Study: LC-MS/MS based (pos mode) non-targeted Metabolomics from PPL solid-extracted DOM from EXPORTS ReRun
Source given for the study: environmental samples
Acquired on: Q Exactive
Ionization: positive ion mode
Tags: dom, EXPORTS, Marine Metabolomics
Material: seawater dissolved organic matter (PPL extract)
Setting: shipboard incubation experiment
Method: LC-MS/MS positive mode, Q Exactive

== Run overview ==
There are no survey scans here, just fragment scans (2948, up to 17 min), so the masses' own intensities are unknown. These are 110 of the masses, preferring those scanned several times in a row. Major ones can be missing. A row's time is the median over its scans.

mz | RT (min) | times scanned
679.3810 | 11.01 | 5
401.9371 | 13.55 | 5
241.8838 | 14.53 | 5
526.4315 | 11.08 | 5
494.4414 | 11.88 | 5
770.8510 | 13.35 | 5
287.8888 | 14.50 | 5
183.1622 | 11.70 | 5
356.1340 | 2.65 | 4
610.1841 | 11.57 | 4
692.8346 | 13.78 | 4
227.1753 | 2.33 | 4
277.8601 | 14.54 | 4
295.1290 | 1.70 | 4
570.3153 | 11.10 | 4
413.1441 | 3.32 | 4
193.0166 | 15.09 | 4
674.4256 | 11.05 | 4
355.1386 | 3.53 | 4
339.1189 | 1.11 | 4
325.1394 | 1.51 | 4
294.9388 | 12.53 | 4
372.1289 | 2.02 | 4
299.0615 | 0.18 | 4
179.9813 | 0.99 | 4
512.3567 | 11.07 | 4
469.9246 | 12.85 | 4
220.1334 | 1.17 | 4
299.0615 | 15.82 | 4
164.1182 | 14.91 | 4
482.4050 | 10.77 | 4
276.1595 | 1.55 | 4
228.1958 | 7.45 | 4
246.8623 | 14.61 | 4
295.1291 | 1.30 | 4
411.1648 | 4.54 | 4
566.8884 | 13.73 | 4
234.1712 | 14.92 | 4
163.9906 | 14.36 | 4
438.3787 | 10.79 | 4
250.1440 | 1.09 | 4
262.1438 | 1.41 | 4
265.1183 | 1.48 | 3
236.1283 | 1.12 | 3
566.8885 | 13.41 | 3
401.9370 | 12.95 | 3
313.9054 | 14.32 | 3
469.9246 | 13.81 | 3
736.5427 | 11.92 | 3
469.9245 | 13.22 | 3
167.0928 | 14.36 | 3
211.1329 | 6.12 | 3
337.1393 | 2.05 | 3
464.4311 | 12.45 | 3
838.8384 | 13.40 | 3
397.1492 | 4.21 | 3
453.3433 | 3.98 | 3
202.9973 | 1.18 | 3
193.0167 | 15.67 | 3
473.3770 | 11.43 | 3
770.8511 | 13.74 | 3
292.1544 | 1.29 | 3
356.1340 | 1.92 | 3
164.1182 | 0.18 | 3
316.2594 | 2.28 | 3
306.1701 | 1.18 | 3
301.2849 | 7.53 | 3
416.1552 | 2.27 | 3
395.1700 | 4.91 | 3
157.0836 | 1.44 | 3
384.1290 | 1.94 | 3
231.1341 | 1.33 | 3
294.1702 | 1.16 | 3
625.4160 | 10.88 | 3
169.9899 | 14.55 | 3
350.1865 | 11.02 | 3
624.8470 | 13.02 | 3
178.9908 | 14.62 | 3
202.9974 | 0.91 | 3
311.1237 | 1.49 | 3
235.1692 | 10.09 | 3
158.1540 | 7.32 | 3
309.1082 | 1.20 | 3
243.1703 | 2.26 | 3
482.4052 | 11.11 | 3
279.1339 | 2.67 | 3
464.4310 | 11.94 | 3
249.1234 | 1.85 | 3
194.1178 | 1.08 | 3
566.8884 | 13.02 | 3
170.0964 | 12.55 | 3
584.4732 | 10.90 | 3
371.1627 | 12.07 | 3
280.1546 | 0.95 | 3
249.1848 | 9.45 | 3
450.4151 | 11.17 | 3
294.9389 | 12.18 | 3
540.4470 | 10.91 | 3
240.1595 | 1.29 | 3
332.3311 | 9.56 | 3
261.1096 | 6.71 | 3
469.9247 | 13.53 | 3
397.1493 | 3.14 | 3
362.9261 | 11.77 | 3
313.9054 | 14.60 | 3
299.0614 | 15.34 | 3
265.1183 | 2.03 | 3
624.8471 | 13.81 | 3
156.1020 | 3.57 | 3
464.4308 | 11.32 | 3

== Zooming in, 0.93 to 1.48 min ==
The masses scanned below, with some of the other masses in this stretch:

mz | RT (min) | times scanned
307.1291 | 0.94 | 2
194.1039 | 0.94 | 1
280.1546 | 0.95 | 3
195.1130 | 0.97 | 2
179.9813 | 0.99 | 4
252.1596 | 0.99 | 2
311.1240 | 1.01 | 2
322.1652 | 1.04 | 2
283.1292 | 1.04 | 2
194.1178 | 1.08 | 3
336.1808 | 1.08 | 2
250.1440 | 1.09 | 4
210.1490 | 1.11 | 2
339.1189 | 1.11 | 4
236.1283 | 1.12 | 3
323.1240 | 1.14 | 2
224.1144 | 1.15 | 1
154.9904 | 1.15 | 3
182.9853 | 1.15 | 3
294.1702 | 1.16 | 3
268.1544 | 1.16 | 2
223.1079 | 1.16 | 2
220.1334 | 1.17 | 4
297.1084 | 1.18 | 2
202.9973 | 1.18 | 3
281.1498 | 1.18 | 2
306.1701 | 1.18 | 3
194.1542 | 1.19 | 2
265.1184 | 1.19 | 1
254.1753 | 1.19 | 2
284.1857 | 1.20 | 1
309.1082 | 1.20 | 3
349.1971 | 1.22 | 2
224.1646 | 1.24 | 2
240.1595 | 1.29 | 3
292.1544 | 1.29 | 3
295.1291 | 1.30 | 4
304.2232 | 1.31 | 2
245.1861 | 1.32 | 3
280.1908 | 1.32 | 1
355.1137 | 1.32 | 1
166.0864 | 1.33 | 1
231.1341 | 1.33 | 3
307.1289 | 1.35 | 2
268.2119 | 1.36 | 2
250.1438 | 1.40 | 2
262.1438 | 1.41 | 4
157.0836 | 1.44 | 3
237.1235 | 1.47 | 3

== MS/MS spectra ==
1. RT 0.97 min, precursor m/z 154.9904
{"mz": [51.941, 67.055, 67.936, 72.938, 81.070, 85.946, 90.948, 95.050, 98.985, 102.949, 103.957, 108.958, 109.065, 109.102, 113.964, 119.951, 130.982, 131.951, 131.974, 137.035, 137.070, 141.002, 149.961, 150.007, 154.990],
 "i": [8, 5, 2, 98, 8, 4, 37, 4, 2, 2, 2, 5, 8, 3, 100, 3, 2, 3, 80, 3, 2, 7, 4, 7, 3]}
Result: Likely inorganic or metal-containing ion. Confidence 0.80.

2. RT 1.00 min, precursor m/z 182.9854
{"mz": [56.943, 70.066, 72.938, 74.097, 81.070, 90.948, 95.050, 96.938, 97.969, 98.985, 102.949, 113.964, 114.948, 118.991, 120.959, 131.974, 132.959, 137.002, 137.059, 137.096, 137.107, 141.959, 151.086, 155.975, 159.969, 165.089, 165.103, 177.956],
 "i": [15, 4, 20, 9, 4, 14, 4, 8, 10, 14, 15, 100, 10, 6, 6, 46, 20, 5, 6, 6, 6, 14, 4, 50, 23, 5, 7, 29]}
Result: Likely inorganic or metal-containing ion. Confidence 0.80.

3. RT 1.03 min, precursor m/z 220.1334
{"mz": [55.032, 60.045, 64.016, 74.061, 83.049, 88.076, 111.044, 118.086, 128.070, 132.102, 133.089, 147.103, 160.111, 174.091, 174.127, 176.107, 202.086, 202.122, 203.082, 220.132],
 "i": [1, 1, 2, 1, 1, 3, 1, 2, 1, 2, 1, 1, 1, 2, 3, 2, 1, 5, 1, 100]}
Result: Ion formula probably C13H18NO2+. Confidence 0.68.
Peak formulas, by exact mass: 60.045 C2H6NO+; 74.061 C3H8NO+; 83.049 C5H7O+; 88.076 C4H10NO+; 111.044 C6H7O2+; 118.086 C5H12NO2+; 128.070 C6H10NO2+; 132.102 C6H14NO2+; 174.091 C11H12NO+; 176.107 C11H14NO+; 220.132 C13H18NO2+ precursor

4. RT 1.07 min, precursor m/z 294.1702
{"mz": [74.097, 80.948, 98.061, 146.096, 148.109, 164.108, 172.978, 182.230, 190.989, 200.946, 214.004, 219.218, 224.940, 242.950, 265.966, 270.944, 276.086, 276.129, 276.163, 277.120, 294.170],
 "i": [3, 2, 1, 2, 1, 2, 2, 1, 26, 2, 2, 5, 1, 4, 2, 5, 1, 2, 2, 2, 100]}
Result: Ion formula probably C16H24NO4+. This ion alone may not settle the call.

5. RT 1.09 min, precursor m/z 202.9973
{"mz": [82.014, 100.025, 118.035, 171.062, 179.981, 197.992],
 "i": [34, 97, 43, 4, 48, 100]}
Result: Reads as magnesium adduct ion (MgC4H7N2O4S+). Confidence 0.50.

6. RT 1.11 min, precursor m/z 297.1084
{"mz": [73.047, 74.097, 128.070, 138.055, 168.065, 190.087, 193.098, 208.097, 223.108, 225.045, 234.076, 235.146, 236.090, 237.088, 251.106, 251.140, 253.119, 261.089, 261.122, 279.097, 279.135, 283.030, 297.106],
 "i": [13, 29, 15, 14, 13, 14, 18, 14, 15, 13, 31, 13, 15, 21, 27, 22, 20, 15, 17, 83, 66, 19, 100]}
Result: The ion is C13H17N2O6+. This scan alone may not settle the call.

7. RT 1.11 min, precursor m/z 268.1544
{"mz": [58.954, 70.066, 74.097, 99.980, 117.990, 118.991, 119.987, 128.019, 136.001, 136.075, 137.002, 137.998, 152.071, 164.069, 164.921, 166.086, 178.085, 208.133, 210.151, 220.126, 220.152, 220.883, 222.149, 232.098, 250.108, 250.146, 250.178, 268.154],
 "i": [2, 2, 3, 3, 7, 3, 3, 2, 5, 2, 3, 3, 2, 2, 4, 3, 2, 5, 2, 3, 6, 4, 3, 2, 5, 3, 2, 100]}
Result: Ion formula probably C14H22NO4+.

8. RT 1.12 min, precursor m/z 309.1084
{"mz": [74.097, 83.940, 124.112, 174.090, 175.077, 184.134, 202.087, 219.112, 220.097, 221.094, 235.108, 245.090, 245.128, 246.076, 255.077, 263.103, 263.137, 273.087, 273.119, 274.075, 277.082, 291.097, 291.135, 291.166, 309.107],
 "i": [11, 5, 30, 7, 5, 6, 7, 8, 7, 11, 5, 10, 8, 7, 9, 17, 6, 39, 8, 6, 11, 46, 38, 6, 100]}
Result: Likely formula C14H16N2O6 ([M+H]+, ion C14H17N2O6+). Confidence 0.77.
Peak formulas, by exact mass: 74.097 C4H12N+; 124.112 C8H14N+; 175.077 C11H11O2+; 202.087 C12H12NO2+; 220.097 C12H14NO3+; 221.094 C11H13N2O3+; 235.108 C12H15N2O3+; 245.090 C10H15NO6+•; 246.076 C13H12NO4+; 255.077 C14H11N2O3+; 263.103 C13H15N2O4+; 273.087 C14H13N2O4+; 277.082 C13H13N2O5+; 309.107 C14H17N2O6+ precursor
Chance of each structure for C14H16N2O6 [M+H]+: Indicaxanthin, O=C([O-])C1=CC(=CC=[N+]2CCCC2C(=O)O)CC(C(=O)O)N1: 15%; O=CNC1=C(O)CC2C(=O)C(C(=O)O)C(O)N(C3CC3)C2=C1: 3%; other: 82%

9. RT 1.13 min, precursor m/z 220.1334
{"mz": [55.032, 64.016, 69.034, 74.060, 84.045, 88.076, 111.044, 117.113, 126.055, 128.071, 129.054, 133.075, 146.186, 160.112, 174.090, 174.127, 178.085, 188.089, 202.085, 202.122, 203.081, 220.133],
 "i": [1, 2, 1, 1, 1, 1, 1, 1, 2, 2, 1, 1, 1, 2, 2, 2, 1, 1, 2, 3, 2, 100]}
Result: The ion is C13H18NO2+. This scan alone may not settle the call.

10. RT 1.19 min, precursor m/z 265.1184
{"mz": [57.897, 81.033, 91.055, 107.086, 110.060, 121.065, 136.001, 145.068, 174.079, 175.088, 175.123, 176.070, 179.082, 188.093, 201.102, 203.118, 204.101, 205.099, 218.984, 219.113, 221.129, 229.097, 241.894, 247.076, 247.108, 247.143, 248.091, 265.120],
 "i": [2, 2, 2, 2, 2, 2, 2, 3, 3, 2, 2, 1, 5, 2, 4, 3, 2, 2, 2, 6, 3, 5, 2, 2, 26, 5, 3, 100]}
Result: The ion is C13H17N2O4+. Confidence 0.99.
Peak formulas, by exact mass: 81.033 C5H5O+; 91.055 C7H7+; 107.086 C8H11+; 110.060 C6H8NO+; 121.065 C8H9O+; 174.079 C10H10N2O+•; 175.123 C11H15N2+; 176.070 C10H10NO2+; 179.082 C9H11N2O2+; 201.102 C12H13N2O+; 203.118 C12H15N2O+; 219.113 C12H15N2O2+; 221.129 C12H17N2O2+; 229.097 C13H13N2O2+; 247.108 C13H15N2O3+; 265.120 C13H17N2O4+ precursor

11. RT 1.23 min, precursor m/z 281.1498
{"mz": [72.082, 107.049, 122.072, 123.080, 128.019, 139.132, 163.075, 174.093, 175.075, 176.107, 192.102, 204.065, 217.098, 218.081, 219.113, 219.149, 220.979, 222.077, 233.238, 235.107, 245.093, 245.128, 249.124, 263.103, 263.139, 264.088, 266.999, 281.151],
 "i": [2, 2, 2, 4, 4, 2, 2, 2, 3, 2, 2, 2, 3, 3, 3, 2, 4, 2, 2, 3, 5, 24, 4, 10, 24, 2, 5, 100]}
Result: The ion is C14H21N2O4+. Confidence 0.95.
Peak formulas, by exact mass: 72.082 C4H10N+; 107.049 C7H7O+; 174.093 C11H12NO+; 175.075 C11H11O2+; 176.107 C11H14NO+; 192.102 C11H14NO2+; 204.065 C11H10NO3+; 217.098 C12H13N2O2+; 218.081 C12H12NO3+; 219.113 C12H15N2O2+; 219.149 C13H19N2O+; 222.077 C11H12NO4+; 235.107 C12H15N2O3+; 245.128 C14H17N2O2+; 249.124 C13H17N2O3+; 263.139 C14H19N2O3+; 281.151 C14H21N2O4+ precursor

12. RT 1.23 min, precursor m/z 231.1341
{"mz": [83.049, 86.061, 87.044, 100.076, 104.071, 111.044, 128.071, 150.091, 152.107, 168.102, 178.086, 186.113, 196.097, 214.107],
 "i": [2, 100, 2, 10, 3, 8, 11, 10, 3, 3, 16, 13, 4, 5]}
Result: The ion is C10H19N2O4+. Confidence 1.00. Likely class: Carboxylic acids and derivatives.
Peak formulas, by exact mass: 86.061 C4H8NO+; 100.076 C5H10NO+; 111.044 C6H7O2+; 128.071 C6H10NO2+; 150.091 C9H12NO+; 178.086 C10H12NO2+; 186.113 C9H16NO3+

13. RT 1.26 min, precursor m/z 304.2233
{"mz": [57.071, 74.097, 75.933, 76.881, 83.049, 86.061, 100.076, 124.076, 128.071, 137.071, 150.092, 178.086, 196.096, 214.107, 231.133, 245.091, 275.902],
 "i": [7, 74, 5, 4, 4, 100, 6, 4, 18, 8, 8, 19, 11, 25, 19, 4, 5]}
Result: Low-mass fragments fit 128.071 C6H10NO2+, 100.076 C5H10NO+, 86.061 C4H8NO+, 74.097 C4H12N+. Formula candidates: C14H30N3O4+ 0.36. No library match.

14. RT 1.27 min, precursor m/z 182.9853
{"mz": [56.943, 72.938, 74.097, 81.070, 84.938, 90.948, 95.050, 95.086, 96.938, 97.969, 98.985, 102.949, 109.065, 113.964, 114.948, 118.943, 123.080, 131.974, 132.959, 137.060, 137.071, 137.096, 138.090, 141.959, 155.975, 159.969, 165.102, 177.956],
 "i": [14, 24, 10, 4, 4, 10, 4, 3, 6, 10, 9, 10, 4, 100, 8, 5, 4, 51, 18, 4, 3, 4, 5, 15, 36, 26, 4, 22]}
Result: Likely inorganic or metal-containing ion. Confidence 0.80.

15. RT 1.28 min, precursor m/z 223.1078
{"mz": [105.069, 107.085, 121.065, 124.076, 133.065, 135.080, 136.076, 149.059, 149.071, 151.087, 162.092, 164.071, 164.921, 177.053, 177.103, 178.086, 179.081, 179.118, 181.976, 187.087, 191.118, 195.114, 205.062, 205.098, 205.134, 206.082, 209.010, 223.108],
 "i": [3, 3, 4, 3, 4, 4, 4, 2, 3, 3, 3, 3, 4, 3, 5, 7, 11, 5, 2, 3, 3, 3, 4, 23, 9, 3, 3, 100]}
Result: The ion is C11H15N2O3+. Confidence 1.00.
Peak formulas, by exact mass: 105.069 C8H9+; 107.085 C8H11+; 121.065 C8H9O+; 124.076 C7H10NO+; 133.065 C9H9O+; 135.080 C9H11O+; 136.076 C8H10NO+; 149.071 C8H9N2O+; 151.087 C8H11N2O+; 162.092 C10H12NO+; 164.071 C9H10NO2+; 177.103 C10H13N2O+; 178.086 C10H12NO2+; 179.081 C9H11N2O2+; 179.118 C10H15N2O+; 187.087 C11H11N2O+; 195.114 C10H15N2O2+; 205.098 C11H13N2O2+; 206.082 C11H12NO3+; 223.108 C11H15N2O3+ precursor

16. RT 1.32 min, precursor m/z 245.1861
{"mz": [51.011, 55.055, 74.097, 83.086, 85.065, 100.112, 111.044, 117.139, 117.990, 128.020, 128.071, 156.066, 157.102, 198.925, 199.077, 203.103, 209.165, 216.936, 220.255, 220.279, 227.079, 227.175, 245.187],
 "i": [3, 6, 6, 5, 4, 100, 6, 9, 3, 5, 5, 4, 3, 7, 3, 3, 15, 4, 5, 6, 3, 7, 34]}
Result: Likely formula C12H24N2O3 ([M+H]+, ion C12H25N2O3+). Confidence 0.94.
Peak formulas, by exact mass: 55.055 C4H7+; 74.097 C4H12N+; 83.086 C6H11+; 100.112 C6H14N+; 111.044 C6H7O2+; 117.139 C6H17N2+; 128.071 C6H10NO2+; 209.165 C12H21N2O+; 227.175 C12H23N2O2+; 245.187 C12H25N2O3+ precursor
Chance of each structure for C12H24N2O3 [M+H]+: 6-(6-aminohexylamino)-6-oxohexanoic acid, NCCCCCCNC(=O)CCCCC(=O)O (in silico): 22%; other: 78%

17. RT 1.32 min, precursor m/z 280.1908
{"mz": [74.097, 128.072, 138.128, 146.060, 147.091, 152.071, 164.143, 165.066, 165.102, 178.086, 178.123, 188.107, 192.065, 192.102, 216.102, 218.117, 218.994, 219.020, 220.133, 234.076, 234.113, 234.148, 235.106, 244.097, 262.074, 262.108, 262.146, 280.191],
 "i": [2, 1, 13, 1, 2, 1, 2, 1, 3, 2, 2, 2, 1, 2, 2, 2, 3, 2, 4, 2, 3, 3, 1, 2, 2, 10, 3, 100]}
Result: Ion formula probably C16H26NO3+.

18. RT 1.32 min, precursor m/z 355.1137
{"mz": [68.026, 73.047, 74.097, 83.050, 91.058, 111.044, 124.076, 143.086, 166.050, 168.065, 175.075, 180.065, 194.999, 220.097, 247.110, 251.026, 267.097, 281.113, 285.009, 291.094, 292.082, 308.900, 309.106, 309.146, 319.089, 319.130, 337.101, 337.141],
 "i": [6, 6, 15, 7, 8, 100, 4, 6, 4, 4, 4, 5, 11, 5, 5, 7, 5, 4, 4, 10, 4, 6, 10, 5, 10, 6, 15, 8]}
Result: Low-mass fragments fit 143.086 C11H11+, 111.044 C6H7O2+, 83.050 C5H7O+, 74.097 C4H12N+. No confident formula. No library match.

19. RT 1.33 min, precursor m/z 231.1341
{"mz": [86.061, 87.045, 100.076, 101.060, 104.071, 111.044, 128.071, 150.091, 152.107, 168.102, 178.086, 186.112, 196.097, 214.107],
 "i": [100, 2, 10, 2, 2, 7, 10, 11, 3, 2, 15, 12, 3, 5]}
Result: The ion is C10H19N2O4+. Confidence 1.00. Likely class: Carboxylic acids and derivatives.
Peak formulas, by exact mass: 86.061 C4H8NO+; 100.076 C5H10NO+; 111.044 C6H7O2+; 128.071 C6H10NO2+; 150.091 C9H12NO+; 178.086 C10H12NO2+; 186.112 C9H16NO3+; 214.107 C10H16NO4+

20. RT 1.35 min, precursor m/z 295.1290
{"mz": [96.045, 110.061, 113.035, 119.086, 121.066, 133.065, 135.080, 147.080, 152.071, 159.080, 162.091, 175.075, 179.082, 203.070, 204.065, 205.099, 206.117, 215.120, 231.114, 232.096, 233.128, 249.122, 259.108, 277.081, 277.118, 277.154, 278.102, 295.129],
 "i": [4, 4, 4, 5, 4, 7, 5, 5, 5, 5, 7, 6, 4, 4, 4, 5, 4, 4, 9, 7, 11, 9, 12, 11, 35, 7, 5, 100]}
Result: The ion is C14H19N2O5+. Confidence 0.99.
Peak formulas, by exact mass: 96.045 C5H6NO+; 110.061 C6H8NO+; 113.035 C4H5N2O2+; 119.086 C9H11+; 121.066 C8H9O+; 133.065 C9H9O+; 135.080 C9H11O+; 147.080 C10H11O+; 152.071 C8H10NO2+; 159.080 C11H11O+; 162.091 C10H12NO+; 175.075 C11H11O2+; 179.082 C9H11N2O2+; 206.117 C12H16NO2+; 231.114 C13H15N2O2+; 233.128 C13H17N2O2+; 259.108 C14H15N2O3+; 277.118 C14H17N2O4+; 295.129 C14H19N2O5+ precursor

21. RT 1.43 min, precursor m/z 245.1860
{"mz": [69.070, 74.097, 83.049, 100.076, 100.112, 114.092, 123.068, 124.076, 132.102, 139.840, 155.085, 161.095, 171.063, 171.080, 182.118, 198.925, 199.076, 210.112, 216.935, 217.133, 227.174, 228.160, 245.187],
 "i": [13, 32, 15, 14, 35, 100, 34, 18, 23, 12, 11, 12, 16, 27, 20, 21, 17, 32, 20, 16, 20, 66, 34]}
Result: Likely formula C12H24N2O3 ([M+H]+, ion C12H25N2O3+). Confidence 0.96.
Peak formulas, by exact mass: 69.070 C5H9+; 74.097 C4H12N+; 83.049 C5H7O+; 100.076 C5H10NO+; 100.112 C6H14N+; 114.092 C6H12NO+; 123.068 C7H9NO+•; 124.076 C7H10NO+; 132.102 C6H14NO2+; 182.118 C10H16NO2+; 228.160 C12H22NO3+; 245.187 C12H25N2O3+ precursor
Chance of each structure for C12H24N2O3 [M+H]+: N-(6-aminohexanoyl)-6-aminohexanoic acid, NCCCCCC(=O)NCCCCCC(=O)O: 17%; other: 83%

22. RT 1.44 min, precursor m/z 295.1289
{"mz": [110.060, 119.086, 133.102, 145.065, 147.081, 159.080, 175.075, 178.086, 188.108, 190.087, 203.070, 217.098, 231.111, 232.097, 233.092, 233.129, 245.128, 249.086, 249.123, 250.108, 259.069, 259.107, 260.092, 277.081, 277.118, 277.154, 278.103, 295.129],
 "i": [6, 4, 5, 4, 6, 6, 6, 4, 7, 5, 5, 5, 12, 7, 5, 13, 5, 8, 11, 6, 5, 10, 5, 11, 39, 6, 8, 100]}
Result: The ion is C14H19N2O5+. Confidence 1.00.
Peak formulas, by exact mass: 110.060 C6H8NO+; 119.086 C9H11+; 133.102 C10H13+; 145.065 C10H9O+; 147.081 C10H11O+; 159.080 C11H11O+; 178.086 C10H12NO2+; 188.108 C12H14NO+; 190.087 C11H12NO2+; 203.070 C12H11O3+; 217.098 C12H13N2O2+; 232.097 C13H14NO3+; 233.092 C12H13N2O3+; 233.129 C13H17N2O2+; 250.108 C13H16NO4+; 260.092 C14H14NO4+; 277.118 C14H17N2O4+; 278.103 C14H16NO5+; 295.129 C14H19N2O5+ precursor

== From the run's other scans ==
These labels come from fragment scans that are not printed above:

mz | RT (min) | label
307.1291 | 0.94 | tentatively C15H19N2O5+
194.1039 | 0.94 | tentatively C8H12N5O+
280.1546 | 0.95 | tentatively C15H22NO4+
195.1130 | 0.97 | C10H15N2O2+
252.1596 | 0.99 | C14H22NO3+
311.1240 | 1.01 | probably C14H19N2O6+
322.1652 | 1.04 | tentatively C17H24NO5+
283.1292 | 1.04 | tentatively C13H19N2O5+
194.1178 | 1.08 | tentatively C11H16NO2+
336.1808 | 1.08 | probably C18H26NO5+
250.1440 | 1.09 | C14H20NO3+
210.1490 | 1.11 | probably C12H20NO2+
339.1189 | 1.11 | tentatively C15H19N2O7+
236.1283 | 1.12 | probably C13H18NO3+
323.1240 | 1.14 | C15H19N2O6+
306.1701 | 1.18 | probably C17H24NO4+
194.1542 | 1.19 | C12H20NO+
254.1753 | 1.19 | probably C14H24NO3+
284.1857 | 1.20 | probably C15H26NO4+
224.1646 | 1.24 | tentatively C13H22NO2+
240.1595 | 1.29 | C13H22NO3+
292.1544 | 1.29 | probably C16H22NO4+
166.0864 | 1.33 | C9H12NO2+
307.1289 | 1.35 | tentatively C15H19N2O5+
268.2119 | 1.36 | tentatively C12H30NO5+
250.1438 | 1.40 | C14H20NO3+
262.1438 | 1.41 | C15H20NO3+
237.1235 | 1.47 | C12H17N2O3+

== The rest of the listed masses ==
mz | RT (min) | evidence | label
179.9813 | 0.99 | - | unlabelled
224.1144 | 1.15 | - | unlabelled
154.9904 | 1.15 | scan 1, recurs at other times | probably an inorganic or metal-containing ion (perhaps background, or a peak's tail)
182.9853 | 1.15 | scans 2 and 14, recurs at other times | probably an inorganic or metal-containing ion (perhaps background, or a peak's tail)
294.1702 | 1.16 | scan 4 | tentatively C16H24NO4+
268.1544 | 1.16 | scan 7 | tentatively C14H22NO4+
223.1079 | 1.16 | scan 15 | C11H15N2O3+
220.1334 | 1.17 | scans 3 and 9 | tentatively C13H18NO2+
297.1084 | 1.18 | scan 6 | probably C13H17N2O6+
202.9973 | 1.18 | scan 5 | probably a magnesium adduct ion
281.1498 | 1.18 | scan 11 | C14H21N2O4+
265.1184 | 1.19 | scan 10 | C13H17N2O4+
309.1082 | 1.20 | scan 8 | probably C14H16N2O6 [M+H]+
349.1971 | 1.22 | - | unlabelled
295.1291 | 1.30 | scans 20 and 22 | C14H19N2O5+
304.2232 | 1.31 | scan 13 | unlabelled
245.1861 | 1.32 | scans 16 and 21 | probably C12H24N2O3 [M+H]+
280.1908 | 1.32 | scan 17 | tentatively C16H26NO3+
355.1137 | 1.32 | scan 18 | unlabelled
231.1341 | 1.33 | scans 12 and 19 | C10H19N2O4+
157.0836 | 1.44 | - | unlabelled